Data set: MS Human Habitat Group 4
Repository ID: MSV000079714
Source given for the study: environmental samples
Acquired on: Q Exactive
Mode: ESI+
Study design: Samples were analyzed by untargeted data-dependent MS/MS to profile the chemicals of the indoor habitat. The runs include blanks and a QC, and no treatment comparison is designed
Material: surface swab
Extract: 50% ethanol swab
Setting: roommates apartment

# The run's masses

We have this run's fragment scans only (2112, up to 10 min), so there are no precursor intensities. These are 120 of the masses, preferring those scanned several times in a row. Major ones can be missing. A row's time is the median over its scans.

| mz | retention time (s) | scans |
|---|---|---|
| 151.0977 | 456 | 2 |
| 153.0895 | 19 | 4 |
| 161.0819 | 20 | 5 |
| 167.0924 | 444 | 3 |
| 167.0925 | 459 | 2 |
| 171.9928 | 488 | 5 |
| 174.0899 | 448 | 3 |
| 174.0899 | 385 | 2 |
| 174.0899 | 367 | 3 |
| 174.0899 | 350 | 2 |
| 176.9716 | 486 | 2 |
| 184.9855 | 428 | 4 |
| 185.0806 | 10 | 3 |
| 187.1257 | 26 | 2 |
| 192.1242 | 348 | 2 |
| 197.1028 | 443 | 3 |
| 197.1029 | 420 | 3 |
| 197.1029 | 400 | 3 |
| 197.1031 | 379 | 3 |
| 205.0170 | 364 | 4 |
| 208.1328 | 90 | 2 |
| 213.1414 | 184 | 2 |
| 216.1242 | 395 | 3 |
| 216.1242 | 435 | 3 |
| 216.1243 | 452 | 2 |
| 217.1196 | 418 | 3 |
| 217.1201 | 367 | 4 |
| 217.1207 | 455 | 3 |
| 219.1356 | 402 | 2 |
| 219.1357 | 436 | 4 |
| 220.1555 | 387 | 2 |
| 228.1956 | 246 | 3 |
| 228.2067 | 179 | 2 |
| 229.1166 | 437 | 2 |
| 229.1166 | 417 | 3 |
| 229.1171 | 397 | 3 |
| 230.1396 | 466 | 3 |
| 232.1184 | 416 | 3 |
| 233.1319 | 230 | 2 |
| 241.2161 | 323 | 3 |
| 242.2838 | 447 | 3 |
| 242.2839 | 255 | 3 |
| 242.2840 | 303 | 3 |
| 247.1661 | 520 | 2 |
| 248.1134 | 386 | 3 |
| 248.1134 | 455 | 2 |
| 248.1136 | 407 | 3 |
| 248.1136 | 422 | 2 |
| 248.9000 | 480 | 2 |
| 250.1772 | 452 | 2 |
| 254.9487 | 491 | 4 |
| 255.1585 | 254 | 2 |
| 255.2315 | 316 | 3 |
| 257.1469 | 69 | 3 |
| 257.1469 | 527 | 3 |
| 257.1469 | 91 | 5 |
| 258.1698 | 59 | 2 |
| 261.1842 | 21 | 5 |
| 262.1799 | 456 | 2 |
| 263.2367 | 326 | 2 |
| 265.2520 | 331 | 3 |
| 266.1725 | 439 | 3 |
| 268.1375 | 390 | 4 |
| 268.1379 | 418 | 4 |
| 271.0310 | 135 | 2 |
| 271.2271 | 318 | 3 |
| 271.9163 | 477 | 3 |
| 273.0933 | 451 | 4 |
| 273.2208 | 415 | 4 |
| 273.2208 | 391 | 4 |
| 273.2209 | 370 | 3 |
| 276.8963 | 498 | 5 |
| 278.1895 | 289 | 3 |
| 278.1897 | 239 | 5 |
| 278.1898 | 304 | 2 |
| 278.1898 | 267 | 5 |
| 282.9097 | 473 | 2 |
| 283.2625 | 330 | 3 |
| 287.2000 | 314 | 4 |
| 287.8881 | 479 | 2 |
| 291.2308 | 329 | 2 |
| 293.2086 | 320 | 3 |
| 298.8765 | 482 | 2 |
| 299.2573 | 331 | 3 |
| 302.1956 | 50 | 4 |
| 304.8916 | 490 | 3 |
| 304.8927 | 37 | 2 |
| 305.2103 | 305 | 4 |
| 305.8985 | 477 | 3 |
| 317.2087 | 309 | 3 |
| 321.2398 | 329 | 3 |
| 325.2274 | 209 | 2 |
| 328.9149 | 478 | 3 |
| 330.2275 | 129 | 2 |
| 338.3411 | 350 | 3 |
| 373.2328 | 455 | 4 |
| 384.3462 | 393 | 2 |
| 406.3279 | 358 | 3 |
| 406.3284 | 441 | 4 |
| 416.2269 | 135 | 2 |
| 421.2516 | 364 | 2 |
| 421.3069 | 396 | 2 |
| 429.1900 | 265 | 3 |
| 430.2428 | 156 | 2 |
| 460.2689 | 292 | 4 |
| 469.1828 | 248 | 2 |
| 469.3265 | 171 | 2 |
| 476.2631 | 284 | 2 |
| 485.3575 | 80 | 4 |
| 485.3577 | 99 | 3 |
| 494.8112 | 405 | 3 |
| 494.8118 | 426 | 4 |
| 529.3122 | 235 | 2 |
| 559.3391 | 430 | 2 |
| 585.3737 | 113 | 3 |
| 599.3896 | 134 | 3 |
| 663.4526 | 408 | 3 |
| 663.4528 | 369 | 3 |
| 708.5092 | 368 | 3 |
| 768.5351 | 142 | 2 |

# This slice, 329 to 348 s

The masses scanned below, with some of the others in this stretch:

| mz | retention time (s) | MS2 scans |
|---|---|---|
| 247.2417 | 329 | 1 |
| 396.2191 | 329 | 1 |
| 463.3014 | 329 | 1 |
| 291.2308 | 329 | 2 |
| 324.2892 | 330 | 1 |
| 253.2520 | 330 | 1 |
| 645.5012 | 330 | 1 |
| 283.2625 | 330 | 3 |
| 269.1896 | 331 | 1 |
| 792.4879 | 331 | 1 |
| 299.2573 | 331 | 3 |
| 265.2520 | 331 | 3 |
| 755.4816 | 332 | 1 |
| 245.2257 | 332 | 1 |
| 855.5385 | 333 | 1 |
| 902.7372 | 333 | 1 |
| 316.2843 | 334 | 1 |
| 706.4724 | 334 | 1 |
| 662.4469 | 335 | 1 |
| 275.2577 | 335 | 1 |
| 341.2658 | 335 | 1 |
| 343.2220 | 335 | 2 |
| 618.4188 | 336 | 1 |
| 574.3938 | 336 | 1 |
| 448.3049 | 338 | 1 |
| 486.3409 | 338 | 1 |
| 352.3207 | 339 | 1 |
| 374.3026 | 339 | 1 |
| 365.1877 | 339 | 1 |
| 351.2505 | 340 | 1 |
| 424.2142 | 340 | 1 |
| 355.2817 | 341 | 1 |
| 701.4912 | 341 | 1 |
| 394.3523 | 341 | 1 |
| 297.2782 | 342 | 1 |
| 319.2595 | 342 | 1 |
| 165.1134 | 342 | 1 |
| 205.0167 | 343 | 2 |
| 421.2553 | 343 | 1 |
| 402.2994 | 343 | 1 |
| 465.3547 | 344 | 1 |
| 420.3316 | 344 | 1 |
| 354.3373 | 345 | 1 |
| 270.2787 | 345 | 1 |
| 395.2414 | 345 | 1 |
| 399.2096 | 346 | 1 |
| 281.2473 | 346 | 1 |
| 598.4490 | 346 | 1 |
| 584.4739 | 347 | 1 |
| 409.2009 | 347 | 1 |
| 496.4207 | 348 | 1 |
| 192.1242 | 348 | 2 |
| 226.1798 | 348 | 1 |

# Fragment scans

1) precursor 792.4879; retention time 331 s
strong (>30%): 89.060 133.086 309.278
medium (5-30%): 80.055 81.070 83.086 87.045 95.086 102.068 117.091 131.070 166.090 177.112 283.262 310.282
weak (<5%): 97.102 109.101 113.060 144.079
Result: Ion formula probably C43H70NO12+.
Assigned peaks: m/z 309.278 C20H37O2+; m/z 131.070 C6H11O3+; m/z 117.091 C6H13O2+; m/z 113.060 C6H9O2+; m/z 109.101 C8H13+; m/z 97.102 C7H13+; m/z 95.086 C7H11+; m/z 87.045 C4H7O2+; m/z 83.086 C6H11+; m/z 81.070 C6H9+

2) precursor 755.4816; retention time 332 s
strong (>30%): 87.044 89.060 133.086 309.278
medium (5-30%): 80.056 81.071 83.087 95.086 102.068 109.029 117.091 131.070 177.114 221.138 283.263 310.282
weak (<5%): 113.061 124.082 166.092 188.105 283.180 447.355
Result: Fragments with one fitting formula: 109.029 C6H5O2+, 95.086 C7H11+, 89.060 C4H9O2+, 87.044 C4H7O2+. Often a marker: 89.060 (polyethylene glycol unit); isomers are possible. No formula scored well. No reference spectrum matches.

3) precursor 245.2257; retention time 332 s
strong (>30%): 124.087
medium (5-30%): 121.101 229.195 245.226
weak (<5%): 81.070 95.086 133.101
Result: Ion formula C18H29+; adduct and structure open. Some main peaks are unassigned, so the spectrum may be mixed.

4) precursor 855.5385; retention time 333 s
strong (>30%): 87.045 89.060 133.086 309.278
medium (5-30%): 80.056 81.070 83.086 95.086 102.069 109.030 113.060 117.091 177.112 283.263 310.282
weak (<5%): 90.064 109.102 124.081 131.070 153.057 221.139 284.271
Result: Fragments with one fitting formula: 95.086 C7H11+, 89.060 C4H9O2+, 87.045 C4H7O2+, 83.086 C6H11+, 81.070 C6H9+. Often a marker: 89.060 (polyethylene glycol unit); isomers are possible. No formula scored well. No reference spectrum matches.

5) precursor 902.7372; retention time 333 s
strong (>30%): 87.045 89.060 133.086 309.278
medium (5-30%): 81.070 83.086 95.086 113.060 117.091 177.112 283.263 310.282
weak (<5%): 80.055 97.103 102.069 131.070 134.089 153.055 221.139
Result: Fragments with one fitting formula: 95.086 C7H11+, 89.060 C4H9O2+, 87.045 C4H7O2+, 83.086 C6H11+, 81.070 C6H9+. Often a marker: 89.060 (polyethylene glycol unit); isomers are possible. No formula scored well. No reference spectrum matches.

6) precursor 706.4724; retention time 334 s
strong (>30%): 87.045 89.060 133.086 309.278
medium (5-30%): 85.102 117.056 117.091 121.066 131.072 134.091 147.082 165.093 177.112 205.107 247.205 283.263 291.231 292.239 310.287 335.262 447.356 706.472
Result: Ion C36H68NO12+, likely [M+NH4]+ of C36H64O12; structure open.
Assigned peaks: m/z 706.472 C36H68NO12+ precursor; m/z 309.278 C20H37O2+; m/z 291.231 C19H31O2+; m/z 283.263 C18H35O2+; m/z 247.205 C17H27O+; m/z 205.107 C9H17O5+; m/z 177.112 C8H17O4+; m/z 133.086 C6H13O3+; m/z 117.091 C6H13O2+; m/z 89.060 C4H9O2+; m/z 87.045 C4H7O2+; m/z 85.102 C6H13+
Ranked candidates for C36H64O12 [M+NH4]+: CCCCCCCCCc1ccc(OCCOCCOCCOCCOCCOCCOCCOCCOCCOCCC(=O)O)cc1: 0.25; CCCCCCCCCc1ccc(OCCOCCOCCOCCOCCOCCOCCOCCOCCOCC(=O)OC)cc1: 0.04; other: 0.71

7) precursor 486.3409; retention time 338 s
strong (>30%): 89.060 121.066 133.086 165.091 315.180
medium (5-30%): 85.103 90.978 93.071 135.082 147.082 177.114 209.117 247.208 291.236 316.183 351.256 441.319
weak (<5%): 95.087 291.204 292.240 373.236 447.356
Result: Fragments with one fitting formula: 93.071 C7H9+, 89.060 C4H9O2+. Often a marker: 89.060 (polyethylene glycol unit); isomers are possible. No formula scored well. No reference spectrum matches.

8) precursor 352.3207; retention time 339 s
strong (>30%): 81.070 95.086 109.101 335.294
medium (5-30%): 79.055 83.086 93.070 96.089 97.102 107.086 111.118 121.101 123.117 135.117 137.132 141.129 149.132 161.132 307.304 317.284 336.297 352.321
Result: A weak lead: FA 22:3, C22H38O2, [M+NH4]+.
Assigned peaks: m/z 352.321 C22H42NO2+ precursor; m/z 335.294 C22H39O2+ (NH3 lost); m/z 317.284 C22H37O+ (H2O + NH3 lost); m/z 161.132 C12H17+; m/z 149.132 C11H17+; m/z 137.132 C10H17+; m/z 135.117 C10H15+; m/z 123.117 C9H15+; m/z 121.101 C9H13+; m/z 109.101 C8H13+; m/z 107.086 C8H11+; m/z 97.102 C7H13+; m/z 95.086 C7H11+; m/z 93.070 C7H9+; m/z 83.086 C6H11+; m/z 81.070 C6H9+; m/z 79.055 C6H7+

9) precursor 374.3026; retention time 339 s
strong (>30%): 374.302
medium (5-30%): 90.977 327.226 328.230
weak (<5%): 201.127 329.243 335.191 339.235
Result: Ion formula C22H41NNaO2+; adduct and structure open. This ion alone may not settle the call.

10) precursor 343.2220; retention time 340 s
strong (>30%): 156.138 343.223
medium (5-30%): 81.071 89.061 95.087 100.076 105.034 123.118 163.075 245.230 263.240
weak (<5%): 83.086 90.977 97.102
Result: Fragments with one fitting formula: 123.118 C9H15+, 100.076 C5H10NO+. Tentative formulas, best first: C17H31N2O5+, score 0.44. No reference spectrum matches.

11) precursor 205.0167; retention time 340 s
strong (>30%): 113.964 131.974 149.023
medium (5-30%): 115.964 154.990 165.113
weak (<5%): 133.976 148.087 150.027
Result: Likely iron adduct ion: FeC7H9N4+.

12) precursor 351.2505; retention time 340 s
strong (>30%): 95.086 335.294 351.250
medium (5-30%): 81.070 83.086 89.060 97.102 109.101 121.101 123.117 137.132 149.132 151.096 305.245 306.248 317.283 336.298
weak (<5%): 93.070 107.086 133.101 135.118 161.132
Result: Ion C19H36NaO4+, likely [M+Na]+ of C19H36O4; structure open.
Assigned peaks: m/z 351.250 C19H36NaO4+ precursor; m/z 305.245 C18H34NaO2+ (CH2O2 lost); m/z 161.132 C12H17+; m/z 151.096 C6H15O4+; m/z 149.132 C11H17+; m/z 137.132 C10H17+; m/z 133.101 C10H13+; m/z 123.117 C9H15+; m/z 121.101 C9H13+; m/z 109.101 C8H13+; m/z 107.086 C8H11+; m/z 97.102 C7H13+; m/z 95.086 C7H11+; m/z 93.070 C7H9+; m/z 83.086 C6H11+; m/z 81.070 C6H9+

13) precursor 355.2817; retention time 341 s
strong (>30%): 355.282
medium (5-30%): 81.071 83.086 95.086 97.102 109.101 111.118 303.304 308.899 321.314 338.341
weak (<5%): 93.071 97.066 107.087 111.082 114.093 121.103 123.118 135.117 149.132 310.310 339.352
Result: Fragments with one fitting formula: 149.132 C11H17+, 135.117 C10H15+, 109.101 C8H13+, 97.102 C7H13+, 95.086 C7H11+, 83.086 C6H11+. No formula scored well. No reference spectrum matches.

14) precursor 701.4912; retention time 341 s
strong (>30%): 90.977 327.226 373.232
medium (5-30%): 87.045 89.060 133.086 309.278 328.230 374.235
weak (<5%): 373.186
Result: Fragments with one fitting formula: 89.060 C4H9O2+, 87.045 C4H7O2+. Often a marker: 89.060 (polyethylene glycol unit); isomers are possible. No formula scored well. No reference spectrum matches.

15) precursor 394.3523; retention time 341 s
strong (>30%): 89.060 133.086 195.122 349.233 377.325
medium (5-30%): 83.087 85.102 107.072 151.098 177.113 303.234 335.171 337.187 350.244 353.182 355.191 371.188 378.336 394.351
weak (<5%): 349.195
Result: [M+NH4]+ of C21H44O5; a weak lead is 2-[2-[2-(2-tridecoxyethoxy)ethoxy]ethoxy]ethanol, CCCCCCCCCCCCCOCCOCCOCCOCCO or something close to it. Class: Organooxygen compounds.
Assigned peaks: m/z 394.351 C21H48NO5+ precursor; m/z 377.325 C21H45O5+ (NH3 lost); m/z 195.122 C8H19O5+ (C13H29N lost); m/z 85.102 C6H13+; m/z 83.087 C6H11+

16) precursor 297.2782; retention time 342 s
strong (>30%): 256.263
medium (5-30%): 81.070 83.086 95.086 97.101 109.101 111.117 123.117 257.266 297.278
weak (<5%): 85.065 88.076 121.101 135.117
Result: Ion C19H37O2+, likely [M+H]+ of C19H36O2; structure open. Some main peaks are unassigned, so the spectrum may be mixed.

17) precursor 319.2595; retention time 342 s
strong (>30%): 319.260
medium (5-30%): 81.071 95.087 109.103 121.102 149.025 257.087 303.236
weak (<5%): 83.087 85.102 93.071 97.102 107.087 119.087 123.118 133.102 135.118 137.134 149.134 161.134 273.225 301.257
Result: Elutes with scan 16, and the two masses fit one molecule, C19H36O2, as [M+H]+ there and [M+Na]+ here. The ion is then C19H36NaO2+.

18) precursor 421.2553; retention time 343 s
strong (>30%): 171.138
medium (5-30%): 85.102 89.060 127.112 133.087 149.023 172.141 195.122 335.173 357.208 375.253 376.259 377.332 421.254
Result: Fragments with one fitting formula: 133.087 C6H13O3+, 89.060 C4H9O2+. No formula scored well. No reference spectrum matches.

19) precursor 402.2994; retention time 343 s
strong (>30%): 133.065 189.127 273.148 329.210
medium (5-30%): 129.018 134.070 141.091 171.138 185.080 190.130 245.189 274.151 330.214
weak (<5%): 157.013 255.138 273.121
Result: Tentative formulas, best first: C25H40NO3+, score 0.87. The first would be C25H39NO3 as [M+H]+. If C25H40NO3+: peaks explained: 329.210 C21H29O3+, 273.148 C17H21O3+, 189.127 C13H17O+, 171.138 C10H19O2+, 141.091 C8H13O2+, 133.065 C9H9O+. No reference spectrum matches.

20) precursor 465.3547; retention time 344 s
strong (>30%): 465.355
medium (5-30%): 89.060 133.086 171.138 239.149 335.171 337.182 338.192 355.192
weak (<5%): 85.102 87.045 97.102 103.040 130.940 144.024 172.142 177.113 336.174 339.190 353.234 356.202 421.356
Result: Fragments with one fitting formula: 103.040 C4H7O3+, 97.102 C7H13+, 89.060 C4H9O2+, 87.045 C4H7O2+, 85.102 C6H13+. Often a marker: 89.060 (polyethylene glycol unit); isomers are possible. No formula scored well. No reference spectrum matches.

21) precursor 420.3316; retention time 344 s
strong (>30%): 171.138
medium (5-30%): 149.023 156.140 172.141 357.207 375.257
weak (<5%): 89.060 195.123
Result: Ion C22H46NO6+, likely [M+NH4]+ of C22H42O6; structure open.
Assigned peaks: m/z 195.123 C8H19O5+; m/z 171.138 C10H19O2+
Ranked candidates for C22H42O6 [M+NH4]+: 2-[2-(2-octanoyloxyethoxy)ethoxy]ethyl octanoate, CCCCCCCC(=O)OCCOCCOCCOC(=O)CCCCCCC: 0.18; Triethylene glycol bis(2-ethylhexanoate), CCCCC(CC)C(=O)OCCOCCOCCOC(=O)C(CC)CCCC: 0.05; Span 40, CCCCCCCCCCCCCCCC(=O)OCC(O)C1OCC(O)C1O: 0.04; other: 0.73

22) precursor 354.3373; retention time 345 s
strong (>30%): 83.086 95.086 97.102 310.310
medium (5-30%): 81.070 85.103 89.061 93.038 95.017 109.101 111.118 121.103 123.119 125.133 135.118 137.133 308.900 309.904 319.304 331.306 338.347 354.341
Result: Ion formula probably C22H44NO2+. A better scan would help confirm this.
Assigned peaks: m/z 354.341 C22H44NO2+ precursor; m/z 310.310 C20H40NO+ (C2H4O lost); m/z 137.133 C10H17+; m/z 125.133 C9H17+; m/z 109.101 C8H13+; m/z 97.102 C7H13+; m/z 95.086 C7H11+; m/z 83.086 C6H11+; m/z 81.070 C6H9+

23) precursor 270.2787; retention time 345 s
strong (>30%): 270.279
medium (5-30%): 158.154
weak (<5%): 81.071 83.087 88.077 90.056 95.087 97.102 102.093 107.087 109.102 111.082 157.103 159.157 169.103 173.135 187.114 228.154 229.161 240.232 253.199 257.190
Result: Ion C17H36NO+, likely [M+H]+ of C17H35NO; structure open.
Assigned peaks: m/z 270.279 C17H36NO+ precursor; m/z 240.232 C15H30NO+ (C2H6 lost); m/z 158.154 C9H20NO+ (C8H16 lost); m/z 109.102 C8H13+; m/z 88.077 C4H10NO+ (C13H26 lost)
Ranked candidates for C17H35NO [M+H]+: N-octylnonanamide, CCCCCCCCNC(=O)CCCCCCCC: 0.27; 7-methyl-N-octyloctanamide, CCCCCCCCNC(=O)CCCCCC(C)C: 0.04; other: 0.69

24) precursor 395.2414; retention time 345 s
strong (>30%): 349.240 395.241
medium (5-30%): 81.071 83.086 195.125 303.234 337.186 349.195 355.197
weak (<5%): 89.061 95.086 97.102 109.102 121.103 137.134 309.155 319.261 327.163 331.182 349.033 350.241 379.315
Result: Ion formula probably C20H36NaO6+. A better scan would help confirm this.

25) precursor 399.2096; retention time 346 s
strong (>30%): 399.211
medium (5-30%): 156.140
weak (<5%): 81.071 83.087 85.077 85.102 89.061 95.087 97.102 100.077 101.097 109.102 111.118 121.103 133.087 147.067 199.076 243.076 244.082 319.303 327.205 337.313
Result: Fragments with one fitting formula: 111.118 C8H15+, 97.102 C7H13+, 85.102 C6H13+, 85.077 C4H9N2+, 81.071 C6H9+. No formula scored well. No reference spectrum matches.

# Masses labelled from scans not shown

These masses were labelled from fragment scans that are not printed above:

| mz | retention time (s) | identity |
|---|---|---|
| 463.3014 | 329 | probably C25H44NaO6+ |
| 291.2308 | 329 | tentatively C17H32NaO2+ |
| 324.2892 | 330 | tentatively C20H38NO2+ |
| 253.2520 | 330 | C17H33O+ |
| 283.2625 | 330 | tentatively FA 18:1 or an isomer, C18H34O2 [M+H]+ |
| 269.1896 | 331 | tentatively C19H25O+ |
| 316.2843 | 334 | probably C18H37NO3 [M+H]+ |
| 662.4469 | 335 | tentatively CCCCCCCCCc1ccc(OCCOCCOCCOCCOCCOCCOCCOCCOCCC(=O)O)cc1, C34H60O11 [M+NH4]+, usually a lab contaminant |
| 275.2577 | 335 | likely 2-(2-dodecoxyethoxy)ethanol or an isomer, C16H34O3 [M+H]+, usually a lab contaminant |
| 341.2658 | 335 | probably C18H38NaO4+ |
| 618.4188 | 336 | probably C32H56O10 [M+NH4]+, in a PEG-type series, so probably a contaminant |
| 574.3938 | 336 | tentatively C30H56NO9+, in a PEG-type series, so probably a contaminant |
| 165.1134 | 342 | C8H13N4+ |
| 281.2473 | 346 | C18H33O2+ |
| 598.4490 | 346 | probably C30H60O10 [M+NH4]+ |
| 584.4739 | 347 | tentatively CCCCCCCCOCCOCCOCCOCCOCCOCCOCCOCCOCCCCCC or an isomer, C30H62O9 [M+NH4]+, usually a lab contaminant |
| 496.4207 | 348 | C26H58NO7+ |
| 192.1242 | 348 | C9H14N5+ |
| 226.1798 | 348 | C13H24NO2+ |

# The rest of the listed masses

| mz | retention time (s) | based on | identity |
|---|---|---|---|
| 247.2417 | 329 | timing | probably [M+H-2H2O]+ of the molecule that gives 283.2625 (tentatively FA 18:1 or an isomer) |
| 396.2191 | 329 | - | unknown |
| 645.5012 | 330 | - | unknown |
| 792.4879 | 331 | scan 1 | tentatively C43H70NO12+ |
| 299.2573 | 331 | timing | probably [M+H-NH3]+ of the molecule that gives 316.2843 (C18H37NO3) |
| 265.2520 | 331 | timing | probably [M+H-H2O]+ of the molecule that gives 283.2625 (tentatively FA 18:1 or an isomer) |
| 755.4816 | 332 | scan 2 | unknown |
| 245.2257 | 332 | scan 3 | probably C18H29+ (the spectrum may be mixed) |
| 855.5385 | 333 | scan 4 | unknown |
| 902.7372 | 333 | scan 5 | unknown |
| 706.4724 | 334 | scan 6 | probably C36H64O12 [M+NH4]+, in a PEG-type series, so probably a contaminant |
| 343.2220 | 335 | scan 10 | unknown |
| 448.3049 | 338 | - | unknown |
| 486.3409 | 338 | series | likely an ethoxylated polymer, in a series 44.026 Da apart in neutral mass |
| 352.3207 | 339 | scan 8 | tentatively FA 22:3, C22H38O2 [M+NH4]+ |
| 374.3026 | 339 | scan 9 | probably C22H41NNaO2+ |
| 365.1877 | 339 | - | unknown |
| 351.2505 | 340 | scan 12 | probably C19H36O4 [M+Na]+ |
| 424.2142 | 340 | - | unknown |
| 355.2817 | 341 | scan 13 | unknown |
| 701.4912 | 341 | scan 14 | unknown |
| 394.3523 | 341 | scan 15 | tentatively 2-[2-[2-(2-tridecoxyethoxy)ethoxy]ethoxy]ethanol or an isomer, C21H44O5 [M+NH4]+, usually a lab contaminant |
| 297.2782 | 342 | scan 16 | probably C19H36O2 [M+H]+ (the spectrum may be mixed) |
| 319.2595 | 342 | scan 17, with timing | probably [M+Na]+ of the molecule that gives 297.2782 (C19H36O2) |
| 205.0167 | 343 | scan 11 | probably an iron adduct ion |
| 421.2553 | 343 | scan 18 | unknown |
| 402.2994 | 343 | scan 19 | unknown |
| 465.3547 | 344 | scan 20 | unknown |
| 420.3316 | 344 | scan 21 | probably C22H42O6 [M+NH4]+ |
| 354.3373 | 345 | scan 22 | tentatively C22H44NO2+ |
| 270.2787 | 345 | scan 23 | probably C17H35NO [M+H]+ |
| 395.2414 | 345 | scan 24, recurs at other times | tentatively C20H36NaO6+ (perhaps background, or a peak's tail) |
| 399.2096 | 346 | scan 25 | unknown |
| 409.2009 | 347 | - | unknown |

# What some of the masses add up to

- At 330 s, 3 masses probably come from one molecule, tentatively FA 18:1 or an isomer (C18H34O2): 283.2625 [M+H]+, 265.2520 [M+H-H2O]+ and 247.2417 [M+H-2H2O]+.
- At 334 s, 2 masses probably come from one molecule, C18H37NO3: 316.2843 [M+H]+ and 299.2573 [M+H-NH3]+.
- At 342 s, 2 masses probably come from one molecule, C19H36O2: 297.2782 [M+H]+ and 319.2595 [M+Na]+.